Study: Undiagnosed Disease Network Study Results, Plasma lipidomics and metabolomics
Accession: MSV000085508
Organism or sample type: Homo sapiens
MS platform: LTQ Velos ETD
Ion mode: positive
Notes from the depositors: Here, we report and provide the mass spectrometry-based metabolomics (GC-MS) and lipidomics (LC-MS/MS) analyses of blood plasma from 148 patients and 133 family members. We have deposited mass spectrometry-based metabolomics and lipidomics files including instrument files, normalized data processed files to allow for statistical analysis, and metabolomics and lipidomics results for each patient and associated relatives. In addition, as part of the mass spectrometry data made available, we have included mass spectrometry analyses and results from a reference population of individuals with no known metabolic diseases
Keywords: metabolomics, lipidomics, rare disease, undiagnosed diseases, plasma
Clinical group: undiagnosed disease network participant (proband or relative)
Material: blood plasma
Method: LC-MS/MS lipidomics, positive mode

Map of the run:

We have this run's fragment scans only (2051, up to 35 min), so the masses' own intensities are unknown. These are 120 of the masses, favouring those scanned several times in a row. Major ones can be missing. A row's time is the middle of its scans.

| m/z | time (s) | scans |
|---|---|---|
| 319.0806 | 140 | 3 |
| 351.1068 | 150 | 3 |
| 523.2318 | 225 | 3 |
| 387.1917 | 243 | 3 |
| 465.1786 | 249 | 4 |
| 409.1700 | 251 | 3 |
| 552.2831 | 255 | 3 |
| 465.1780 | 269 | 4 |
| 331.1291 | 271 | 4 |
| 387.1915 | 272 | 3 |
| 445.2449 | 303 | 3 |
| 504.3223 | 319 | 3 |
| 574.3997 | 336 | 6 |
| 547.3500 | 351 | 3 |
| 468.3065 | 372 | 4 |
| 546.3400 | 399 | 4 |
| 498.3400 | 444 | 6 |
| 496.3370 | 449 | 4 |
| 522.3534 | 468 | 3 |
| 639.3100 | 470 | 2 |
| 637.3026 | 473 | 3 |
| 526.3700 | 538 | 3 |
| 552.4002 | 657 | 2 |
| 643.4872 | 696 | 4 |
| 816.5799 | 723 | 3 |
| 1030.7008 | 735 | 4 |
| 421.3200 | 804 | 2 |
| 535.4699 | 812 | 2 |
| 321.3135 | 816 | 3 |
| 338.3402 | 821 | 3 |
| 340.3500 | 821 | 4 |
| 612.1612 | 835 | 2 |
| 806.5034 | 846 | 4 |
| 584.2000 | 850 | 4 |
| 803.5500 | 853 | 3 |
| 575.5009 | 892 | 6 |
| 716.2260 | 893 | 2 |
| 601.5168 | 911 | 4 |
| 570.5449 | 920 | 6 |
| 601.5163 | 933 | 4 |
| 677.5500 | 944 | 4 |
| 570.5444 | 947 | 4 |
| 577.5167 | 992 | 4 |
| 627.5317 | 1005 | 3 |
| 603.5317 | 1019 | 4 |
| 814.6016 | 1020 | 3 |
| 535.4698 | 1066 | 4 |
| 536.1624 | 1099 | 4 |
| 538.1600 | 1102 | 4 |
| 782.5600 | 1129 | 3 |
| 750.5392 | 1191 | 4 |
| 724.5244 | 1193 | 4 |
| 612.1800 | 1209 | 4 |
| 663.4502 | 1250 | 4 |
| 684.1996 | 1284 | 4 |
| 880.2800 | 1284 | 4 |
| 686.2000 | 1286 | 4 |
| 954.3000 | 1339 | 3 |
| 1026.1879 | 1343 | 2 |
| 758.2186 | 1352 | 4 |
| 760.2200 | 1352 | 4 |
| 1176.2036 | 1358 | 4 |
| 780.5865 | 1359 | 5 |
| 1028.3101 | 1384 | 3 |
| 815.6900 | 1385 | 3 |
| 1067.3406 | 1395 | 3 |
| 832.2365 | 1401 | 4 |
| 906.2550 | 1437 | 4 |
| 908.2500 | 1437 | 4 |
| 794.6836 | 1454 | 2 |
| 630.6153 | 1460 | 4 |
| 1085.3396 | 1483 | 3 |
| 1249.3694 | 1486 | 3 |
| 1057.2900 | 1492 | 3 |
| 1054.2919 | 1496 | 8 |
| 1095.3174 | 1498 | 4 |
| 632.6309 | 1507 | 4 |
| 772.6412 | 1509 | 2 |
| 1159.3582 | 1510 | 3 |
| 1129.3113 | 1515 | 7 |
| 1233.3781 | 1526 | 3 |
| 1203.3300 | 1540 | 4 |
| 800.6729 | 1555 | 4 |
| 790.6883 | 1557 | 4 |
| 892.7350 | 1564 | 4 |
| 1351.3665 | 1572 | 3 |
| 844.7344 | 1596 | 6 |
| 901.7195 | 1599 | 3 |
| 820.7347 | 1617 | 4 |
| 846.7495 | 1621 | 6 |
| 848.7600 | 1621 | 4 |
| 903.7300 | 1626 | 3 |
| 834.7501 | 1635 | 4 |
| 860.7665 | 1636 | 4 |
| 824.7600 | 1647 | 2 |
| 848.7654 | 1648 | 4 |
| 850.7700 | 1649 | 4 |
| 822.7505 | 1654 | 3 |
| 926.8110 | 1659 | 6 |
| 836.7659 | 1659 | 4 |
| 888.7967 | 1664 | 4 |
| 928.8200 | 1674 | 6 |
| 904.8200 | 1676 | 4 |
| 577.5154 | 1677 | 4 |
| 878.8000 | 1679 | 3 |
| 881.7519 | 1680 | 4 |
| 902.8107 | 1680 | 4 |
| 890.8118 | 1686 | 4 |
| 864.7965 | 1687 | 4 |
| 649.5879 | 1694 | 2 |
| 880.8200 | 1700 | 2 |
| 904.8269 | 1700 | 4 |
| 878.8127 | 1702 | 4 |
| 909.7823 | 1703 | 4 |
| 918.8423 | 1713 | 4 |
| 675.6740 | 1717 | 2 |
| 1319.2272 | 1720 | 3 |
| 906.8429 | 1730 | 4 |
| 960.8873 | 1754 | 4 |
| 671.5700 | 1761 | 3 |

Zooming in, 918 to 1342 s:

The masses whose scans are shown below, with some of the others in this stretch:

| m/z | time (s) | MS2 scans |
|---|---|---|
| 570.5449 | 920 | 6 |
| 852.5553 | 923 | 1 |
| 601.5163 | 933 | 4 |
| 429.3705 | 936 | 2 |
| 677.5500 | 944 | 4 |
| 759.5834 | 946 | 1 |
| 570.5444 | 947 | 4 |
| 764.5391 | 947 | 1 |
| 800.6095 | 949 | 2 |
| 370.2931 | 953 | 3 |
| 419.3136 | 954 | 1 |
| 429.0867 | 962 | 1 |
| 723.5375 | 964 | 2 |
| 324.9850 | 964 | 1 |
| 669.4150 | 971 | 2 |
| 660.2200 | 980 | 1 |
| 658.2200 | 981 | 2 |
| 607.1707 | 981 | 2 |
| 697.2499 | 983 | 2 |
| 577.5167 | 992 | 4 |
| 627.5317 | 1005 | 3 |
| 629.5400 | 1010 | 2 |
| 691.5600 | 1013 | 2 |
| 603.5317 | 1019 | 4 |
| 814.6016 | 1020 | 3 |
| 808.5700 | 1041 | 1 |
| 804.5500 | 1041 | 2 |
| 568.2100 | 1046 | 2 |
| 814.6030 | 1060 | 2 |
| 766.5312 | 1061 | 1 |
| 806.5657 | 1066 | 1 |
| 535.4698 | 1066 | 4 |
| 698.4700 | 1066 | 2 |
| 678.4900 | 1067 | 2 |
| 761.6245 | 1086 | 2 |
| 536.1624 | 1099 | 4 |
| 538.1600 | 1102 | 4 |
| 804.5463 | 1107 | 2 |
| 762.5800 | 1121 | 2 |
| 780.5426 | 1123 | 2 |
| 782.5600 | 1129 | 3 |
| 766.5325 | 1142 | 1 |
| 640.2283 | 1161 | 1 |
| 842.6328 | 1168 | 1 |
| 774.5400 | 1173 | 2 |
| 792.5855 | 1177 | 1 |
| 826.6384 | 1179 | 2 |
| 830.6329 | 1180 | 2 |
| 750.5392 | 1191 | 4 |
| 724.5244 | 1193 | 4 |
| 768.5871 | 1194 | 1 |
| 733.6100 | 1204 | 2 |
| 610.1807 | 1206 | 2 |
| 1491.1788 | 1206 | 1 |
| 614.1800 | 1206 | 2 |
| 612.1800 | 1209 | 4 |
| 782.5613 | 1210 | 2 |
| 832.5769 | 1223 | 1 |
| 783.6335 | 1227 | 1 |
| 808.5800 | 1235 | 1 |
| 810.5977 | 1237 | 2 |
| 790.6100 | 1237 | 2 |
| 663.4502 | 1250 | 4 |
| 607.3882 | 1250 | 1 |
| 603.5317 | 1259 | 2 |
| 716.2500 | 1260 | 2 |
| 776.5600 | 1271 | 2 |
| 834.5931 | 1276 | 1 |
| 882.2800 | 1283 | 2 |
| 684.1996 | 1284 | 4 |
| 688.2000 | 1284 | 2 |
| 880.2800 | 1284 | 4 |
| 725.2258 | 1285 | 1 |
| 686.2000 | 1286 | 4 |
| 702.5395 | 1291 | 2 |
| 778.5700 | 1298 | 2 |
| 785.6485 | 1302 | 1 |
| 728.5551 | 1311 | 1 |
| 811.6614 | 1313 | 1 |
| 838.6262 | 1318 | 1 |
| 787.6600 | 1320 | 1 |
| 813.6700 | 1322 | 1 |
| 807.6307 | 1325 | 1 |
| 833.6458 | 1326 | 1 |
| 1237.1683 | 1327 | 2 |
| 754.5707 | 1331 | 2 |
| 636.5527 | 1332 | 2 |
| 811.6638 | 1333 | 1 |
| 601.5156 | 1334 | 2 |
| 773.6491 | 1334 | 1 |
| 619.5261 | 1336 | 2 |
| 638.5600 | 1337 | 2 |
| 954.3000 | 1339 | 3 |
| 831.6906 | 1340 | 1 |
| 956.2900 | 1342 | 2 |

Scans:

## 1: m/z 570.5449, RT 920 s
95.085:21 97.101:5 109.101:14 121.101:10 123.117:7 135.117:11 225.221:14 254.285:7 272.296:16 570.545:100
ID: Low-mass fragments fit 135.117 C10H15+, 123.117 C9H15+, 121.101 C9H13+, 109.101 C8H13+, 97.101 C7H13+, 95.085 C7H11+.

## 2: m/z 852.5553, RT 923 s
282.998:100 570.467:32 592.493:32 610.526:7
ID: Tentative composition C43H83NO13P+. This ion alone may not settle the call. Estimated probability 0.63.
Peak assignments:
  282.998 C11H8O7P+
  592.493 C36H66NO5+

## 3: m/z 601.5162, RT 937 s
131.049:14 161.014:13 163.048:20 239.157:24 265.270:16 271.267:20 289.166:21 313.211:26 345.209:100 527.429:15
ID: Ion formula C39H69O4+; adduct and structure open. This scan alone may not settle the call. Some main peaks are unassigned, so the spectrum may be mixed.

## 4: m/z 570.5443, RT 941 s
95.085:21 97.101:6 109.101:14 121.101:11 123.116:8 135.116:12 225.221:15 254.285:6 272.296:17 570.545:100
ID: Low-mass fragments fit 135.116 C10H15+, 123.116 C9H15+, 121.101 C9H13+, 109.101 C8H13+, 97.101 C7H13+, 95.085 C7H11+.

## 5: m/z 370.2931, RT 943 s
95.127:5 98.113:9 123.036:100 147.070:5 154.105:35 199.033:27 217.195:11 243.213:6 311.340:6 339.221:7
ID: Tentative composition C21H40NO4+. This scan alone may not settle the call. Some main peaks are unassigned, so the spectrum may be mixed.

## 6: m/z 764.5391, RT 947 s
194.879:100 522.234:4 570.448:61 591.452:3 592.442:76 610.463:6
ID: Tentative composition C40H79NO10P+. This scan alone may not settle the call.

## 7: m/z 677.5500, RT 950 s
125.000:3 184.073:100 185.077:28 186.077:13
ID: Reads as inorganic or metal-containing ion. This scan alone may not settle the call. Estimated probability 0.73.

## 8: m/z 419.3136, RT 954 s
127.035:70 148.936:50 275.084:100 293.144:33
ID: Ion formula C26H43O4+; adduct and structure open. This scan alone may not settle the call. Some main peaks are unassigned, so the spectrum may be mixed.

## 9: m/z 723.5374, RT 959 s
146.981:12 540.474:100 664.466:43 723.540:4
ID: A weak lead: SM 34:2;O2, C39H77N2O6P, [M+Na]+. Estimated probability 0.55.
Peak assignments:
  146.981 C2H5NaO4P+
  664.466 C36H68NNaO6P+ (loss of C3H9N)
  723.540 C39H77N2NaO6P+ precursor

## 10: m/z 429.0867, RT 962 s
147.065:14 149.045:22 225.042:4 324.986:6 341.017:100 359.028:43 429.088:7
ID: Reads as siloxane background ion. Estimated probability 0.95.

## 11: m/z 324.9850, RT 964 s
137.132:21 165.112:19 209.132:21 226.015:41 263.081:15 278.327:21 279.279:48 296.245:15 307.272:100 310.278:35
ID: No confident match or formula.

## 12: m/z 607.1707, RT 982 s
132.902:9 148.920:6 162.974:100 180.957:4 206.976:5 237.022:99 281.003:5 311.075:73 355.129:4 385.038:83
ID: Tentative formulas, best first: C31H31N2O9S+ 0.11.

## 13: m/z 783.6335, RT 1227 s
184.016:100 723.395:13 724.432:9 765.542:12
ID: A weak lead: SM 40:3;O2, C45H87N2O6P, [M+H]+. Estimated probability 0.58.
Peak assignments:
  184.016 C7H7NO3P+

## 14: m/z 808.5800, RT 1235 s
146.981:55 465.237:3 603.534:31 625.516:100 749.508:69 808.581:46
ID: Tentative composition C44H84NNaO8P+. Estimated probability 0.64.
Peak assignments:
  146.981 C2H5NaO4P+
  603.534 C39H71O4+
  749.508 C41H75NaO8P+ (loss of C3H9N)
  808.581 C44H84NNaO8P+ precursor

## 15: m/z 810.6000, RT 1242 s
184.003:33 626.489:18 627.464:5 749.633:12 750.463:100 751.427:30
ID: Tentative composition C46H85NO8P+. Some main peaks are unassigned, so the spectrum may be mixed.

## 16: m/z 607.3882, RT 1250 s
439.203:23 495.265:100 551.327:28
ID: Likely formula C38H55O4P ([M+H]+, ion C38H56O4P+). Estimated probability 0.88.
Candidates for C38H55O4P [M+H]+, with the chance of each:
  CC(C)(C)c1ccc(OP(=O)(Oc2ccc(C(C)(C)C)cc2C(C)(C)C)Oc2ccc(C(C)(C)C)cc2C(C)(C)C)cc1 (in silico), p=0.16
  (2-tert-butylphenyl) bis(2,4-ditert-butylphenyl) phosphate, CC(C)(C)c1ccc(OP(=O)(Oc2ccccc2C(C)(C)C)Oc2ccc(C(C)(C)C)cc2C(C)(C)C)c(C(C)(C)C)c1, p=0.04
  none of these, p=0.80
Peak assignments:
  439.203 C26H32O4P+
  495.265 C30H40O4P+
  551.327 C34H48O4P+ (loss of C4H8)

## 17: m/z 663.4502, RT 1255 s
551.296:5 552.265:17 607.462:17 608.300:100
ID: Ion formula C42H64O4P+; adduct and structure open. This scan alone may not settle the call. Some main peaks are unassigned, so the spectrum may be mixed.

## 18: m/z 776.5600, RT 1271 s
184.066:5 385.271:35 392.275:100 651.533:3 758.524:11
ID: Ion formula C45H79NO7P+; adduct and structure open.

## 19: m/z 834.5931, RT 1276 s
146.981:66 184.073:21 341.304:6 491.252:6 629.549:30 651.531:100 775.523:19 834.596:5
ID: Tentative composition C46H86NNaO8P+. Estimated probability 0.59.
Peak assignments:
  146.981 C2H5NaO4P+
  341.304 C21H41O3+
  491.252 C25H41NaO6P+
  775.523 C43H77NaO8P+ (loss of C3H9N)
  834.596 C46H86NNaO8P+ precursor

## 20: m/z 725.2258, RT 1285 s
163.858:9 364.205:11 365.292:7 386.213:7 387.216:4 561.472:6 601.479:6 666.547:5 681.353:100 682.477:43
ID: Tentative composition C33H41O18+. This scan alone may not settle the call. Some main peaks are unassigned, so the spectrum may be mixed.

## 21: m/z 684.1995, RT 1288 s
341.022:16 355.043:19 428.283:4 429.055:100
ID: Reads as siloxane background ion. This scan alone may not settle the call. Estimated probability 0.93.

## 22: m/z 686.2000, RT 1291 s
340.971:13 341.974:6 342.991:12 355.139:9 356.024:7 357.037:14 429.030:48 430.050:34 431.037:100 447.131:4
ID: Reads as siloxane background ion. This scan alone may not settle the call. Estimated probability 0.93.

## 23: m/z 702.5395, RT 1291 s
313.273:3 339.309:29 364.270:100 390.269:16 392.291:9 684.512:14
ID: Ion formula C39H77NO7P+; adduct and structure open. This scan alone may not settle the call.

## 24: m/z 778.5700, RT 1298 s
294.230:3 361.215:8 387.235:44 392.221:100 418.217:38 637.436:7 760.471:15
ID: Ion formula C45H81NO7P+; adduct and structure open. This scan alone may not settle the call. Estimated probability 0.96.
Peak assignments:
  361.215 C25H29O2+
  392.221 C25H30NO3+

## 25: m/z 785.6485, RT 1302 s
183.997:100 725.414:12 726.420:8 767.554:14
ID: Tentative composition C45H90N2O6P+. This scan alone may not settle the call. Some main peaks are unassigned, so the spectrum may be mixed.

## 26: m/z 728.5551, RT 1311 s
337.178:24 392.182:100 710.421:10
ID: Ion formula C41H79NO7P+; adduct and structure open. This scan alone may not settle the call. Estimated probability 0.93.

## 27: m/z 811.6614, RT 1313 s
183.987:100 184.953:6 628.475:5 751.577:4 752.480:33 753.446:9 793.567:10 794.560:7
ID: Ion formula C47H92N2O6P+; adduct and structure open. This scan alone may not settle the call.

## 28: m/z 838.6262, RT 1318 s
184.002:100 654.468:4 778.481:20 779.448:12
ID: A weak lead: PC 40:4, C48H88NO8P, [M+H]+. Estimated probability 0.56.

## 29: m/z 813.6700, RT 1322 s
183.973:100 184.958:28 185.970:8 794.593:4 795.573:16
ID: Tentative composition C47H92N2O6P+. The selected precursor is its M+2 isotope peak.

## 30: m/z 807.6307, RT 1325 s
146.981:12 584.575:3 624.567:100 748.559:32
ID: A weak lead: SM 40:2;O2, C45H89N2O6P, [M+Na]+. Estimated probability 0.51.
Peak assignments:
  146.981 C2H5NaO4P+
  748.559 C42H80NNaO6P+ (loss of C3H9N)

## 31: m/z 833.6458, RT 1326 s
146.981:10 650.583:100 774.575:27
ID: Likely formula C47H91N2O6P ([M+Na]+, ion C47H91N2NaO6P+). Estimated probability 0.82.
Peak assignments:
  146.981 C2H5NaO4P+
  774.575 C44H82NNaO6P+ (loss of C3H9N)

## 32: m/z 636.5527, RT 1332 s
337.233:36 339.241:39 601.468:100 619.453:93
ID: Tentative composition C39H74NO5+. This scan alone may not settle the call. Some main peaks are unassigned, so the spectrum may be mixed.

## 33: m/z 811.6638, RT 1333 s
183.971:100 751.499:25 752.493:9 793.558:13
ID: Tentative composition C47H92N2O6P+. This ion alone may not settle the call. Some main peaks are unassigned, so the spectrum may be mixed.

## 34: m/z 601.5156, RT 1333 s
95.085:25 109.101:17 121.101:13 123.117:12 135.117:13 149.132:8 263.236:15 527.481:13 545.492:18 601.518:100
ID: Tentative composition C39H69O4+. Estimated probability 0.85.
Peak assignments:
  95.085 C7H11+
  109.101 C8H13+
  121.101 C9H13+
  123.117 C9H15+
  135.117 C10H15+
  149.132 C11H17+
  263.236 C18H31O+
  527.481 C36H63O2+ (loss of C3H6O2)
  545.492 C36H65O3+ (loss of C3H4O)
  601.518 C39H69O4+ precursor

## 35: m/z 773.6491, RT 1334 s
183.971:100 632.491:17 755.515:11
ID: Tentative composition C44H90N2O6P+. This scan alone may not settle the call. Some main peaks are unassigned, so the spectrum may be mixed.

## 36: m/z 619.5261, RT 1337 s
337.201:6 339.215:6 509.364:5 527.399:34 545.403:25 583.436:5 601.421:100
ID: Ion formula C39H71O5+; adduct and structure open. This scan alone may not settle the call. Some main peaks are unassigned, so the spectrum may be mixed.

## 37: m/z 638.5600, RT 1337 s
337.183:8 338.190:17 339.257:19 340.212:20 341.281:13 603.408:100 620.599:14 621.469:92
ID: Tentative composition C39H74NO5+. The selected precursor is its M+2 isotope peak.

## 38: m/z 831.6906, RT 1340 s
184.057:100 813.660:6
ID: Tentative composition C47H96N2O7P+. This scan alone may not settle the call.

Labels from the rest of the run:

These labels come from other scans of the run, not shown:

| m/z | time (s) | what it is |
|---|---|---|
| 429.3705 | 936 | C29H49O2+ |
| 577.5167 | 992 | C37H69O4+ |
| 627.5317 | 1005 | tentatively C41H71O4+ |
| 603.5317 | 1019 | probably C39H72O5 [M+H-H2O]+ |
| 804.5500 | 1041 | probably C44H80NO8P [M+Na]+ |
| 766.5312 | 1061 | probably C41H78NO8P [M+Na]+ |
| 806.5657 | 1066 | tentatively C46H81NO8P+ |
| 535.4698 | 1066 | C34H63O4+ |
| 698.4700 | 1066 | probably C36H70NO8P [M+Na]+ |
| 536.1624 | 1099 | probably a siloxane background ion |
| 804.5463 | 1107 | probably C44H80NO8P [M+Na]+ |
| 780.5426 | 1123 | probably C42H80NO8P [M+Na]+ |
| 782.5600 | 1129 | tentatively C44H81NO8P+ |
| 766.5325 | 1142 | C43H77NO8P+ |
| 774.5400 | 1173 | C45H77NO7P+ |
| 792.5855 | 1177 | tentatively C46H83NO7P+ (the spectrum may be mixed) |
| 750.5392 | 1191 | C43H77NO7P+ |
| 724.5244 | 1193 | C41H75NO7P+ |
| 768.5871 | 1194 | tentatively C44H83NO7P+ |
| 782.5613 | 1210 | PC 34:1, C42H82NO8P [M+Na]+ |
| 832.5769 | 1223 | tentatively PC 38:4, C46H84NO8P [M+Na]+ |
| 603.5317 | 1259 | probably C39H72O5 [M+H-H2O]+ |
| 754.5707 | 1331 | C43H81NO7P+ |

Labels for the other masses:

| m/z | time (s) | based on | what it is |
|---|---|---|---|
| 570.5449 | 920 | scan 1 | no label |
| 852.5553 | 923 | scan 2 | tentatively C43H83NO13P+ |
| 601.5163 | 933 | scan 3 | probably C39H69O4+ (the spectrum may be mixed) |
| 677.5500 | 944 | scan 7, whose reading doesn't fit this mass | no label |
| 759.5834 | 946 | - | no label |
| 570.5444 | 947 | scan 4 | no label |
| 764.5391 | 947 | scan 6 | tentatively C40H79NO10P+ |
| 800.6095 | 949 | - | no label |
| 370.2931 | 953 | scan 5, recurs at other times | tentatively C21H40NO4+ (the spectrum may be mixed) (perhaps background, or a peak's tail) |
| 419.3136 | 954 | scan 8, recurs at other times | probably C26H43O4+ (the spectrum may be mixed) (perhaps background, or a peak's tail) |
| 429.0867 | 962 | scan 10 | probably a siloxane background ion |
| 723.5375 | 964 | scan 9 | tentatively SM 34:2;O2, C39H77N2O6P [M+Na]+ |
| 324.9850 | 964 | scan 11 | no label |
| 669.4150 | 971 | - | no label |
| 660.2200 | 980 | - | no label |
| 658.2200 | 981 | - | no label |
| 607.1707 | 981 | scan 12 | no label |
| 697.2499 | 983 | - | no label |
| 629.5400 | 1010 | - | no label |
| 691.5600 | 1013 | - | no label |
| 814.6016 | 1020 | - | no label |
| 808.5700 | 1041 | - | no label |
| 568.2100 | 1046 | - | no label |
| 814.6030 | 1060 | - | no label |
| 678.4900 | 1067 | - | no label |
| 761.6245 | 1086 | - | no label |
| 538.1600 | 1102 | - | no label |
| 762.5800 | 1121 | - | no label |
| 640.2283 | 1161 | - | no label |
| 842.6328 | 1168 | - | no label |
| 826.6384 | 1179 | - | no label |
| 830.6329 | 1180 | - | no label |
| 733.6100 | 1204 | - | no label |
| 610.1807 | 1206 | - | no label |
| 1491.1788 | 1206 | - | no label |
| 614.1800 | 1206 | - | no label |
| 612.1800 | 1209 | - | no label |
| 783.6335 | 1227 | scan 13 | tentatively SM 40:3;O2, C45H87N2O6P [M+H]+ |
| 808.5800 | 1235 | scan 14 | tentatively C44H84NNaO8P+ |
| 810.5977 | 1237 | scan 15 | tentatively C46H85NO8P+ (the spectrum may be mixed) |
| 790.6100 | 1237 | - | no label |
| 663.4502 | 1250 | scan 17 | probably C42H64O4P+ (the spectrum may be mixed) |
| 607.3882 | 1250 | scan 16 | probably C38H55O4P [M+H]+ |
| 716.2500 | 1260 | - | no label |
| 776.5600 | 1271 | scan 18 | probably C45H79NO7P+ |
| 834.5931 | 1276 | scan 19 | tentatively C46H86NNaO8P+ |
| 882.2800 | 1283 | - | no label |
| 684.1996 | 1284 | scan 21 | probably a siloxane background ion |
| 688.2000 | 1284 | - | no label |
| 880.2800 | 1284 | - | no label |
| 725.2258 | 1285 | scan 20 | tentatively C33H41O18+ (the spectrum may be mixed) |
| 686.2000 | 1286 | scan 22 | probably a siloxane background ion |
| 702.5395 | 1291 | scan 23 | probably C39H77NO7P+ |
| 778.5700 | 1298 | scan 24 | probably C45H81NO7P+ |
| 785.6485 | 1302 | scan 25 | tentatively C45H90N2O6P+ (the spectrum may be mixed) |
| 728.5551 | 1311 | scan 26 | probably C41H79NO7P+ |
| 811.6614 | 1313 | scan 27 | probably C47H92N2O6P+ |
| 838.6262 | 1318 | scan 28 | tentatively PC 40:4, C48H88NO8P [M+H]+ |
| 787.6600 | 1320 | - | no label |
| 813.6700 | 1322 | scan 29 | perhaps an isotope peak of C47H92N2O6P+ |
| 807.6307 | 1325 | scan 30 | tentatively SM 40:2;O2, C45H89N2O6P [M+Na]+ |
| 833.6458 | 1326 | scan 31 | probably C47H91N2O6P [M+Na]+ |
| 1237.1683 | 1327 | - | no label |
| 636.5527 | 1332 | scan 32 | tentatively C39H74NO5+ (the spectrum may be mixed) |
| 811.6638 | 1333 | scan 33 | tentatively C47H92N2O6P+ (the spectrum may be mixed) |
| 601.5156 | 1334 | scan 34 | tentatively C39H69O4+ |
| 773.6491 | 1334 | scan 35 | tentatively C44H90N2O6P+ (the spectrum may be mixed) |
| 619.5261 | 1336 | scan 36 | probably C39H71O5+ (the spectrum may be mixed) |
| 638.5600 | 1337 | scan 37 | perhaps an isotope peak of C39H74NO5+ |
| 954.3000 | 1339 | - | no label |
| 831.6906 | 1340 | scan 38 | tentatively C47H96N2O7P+ |
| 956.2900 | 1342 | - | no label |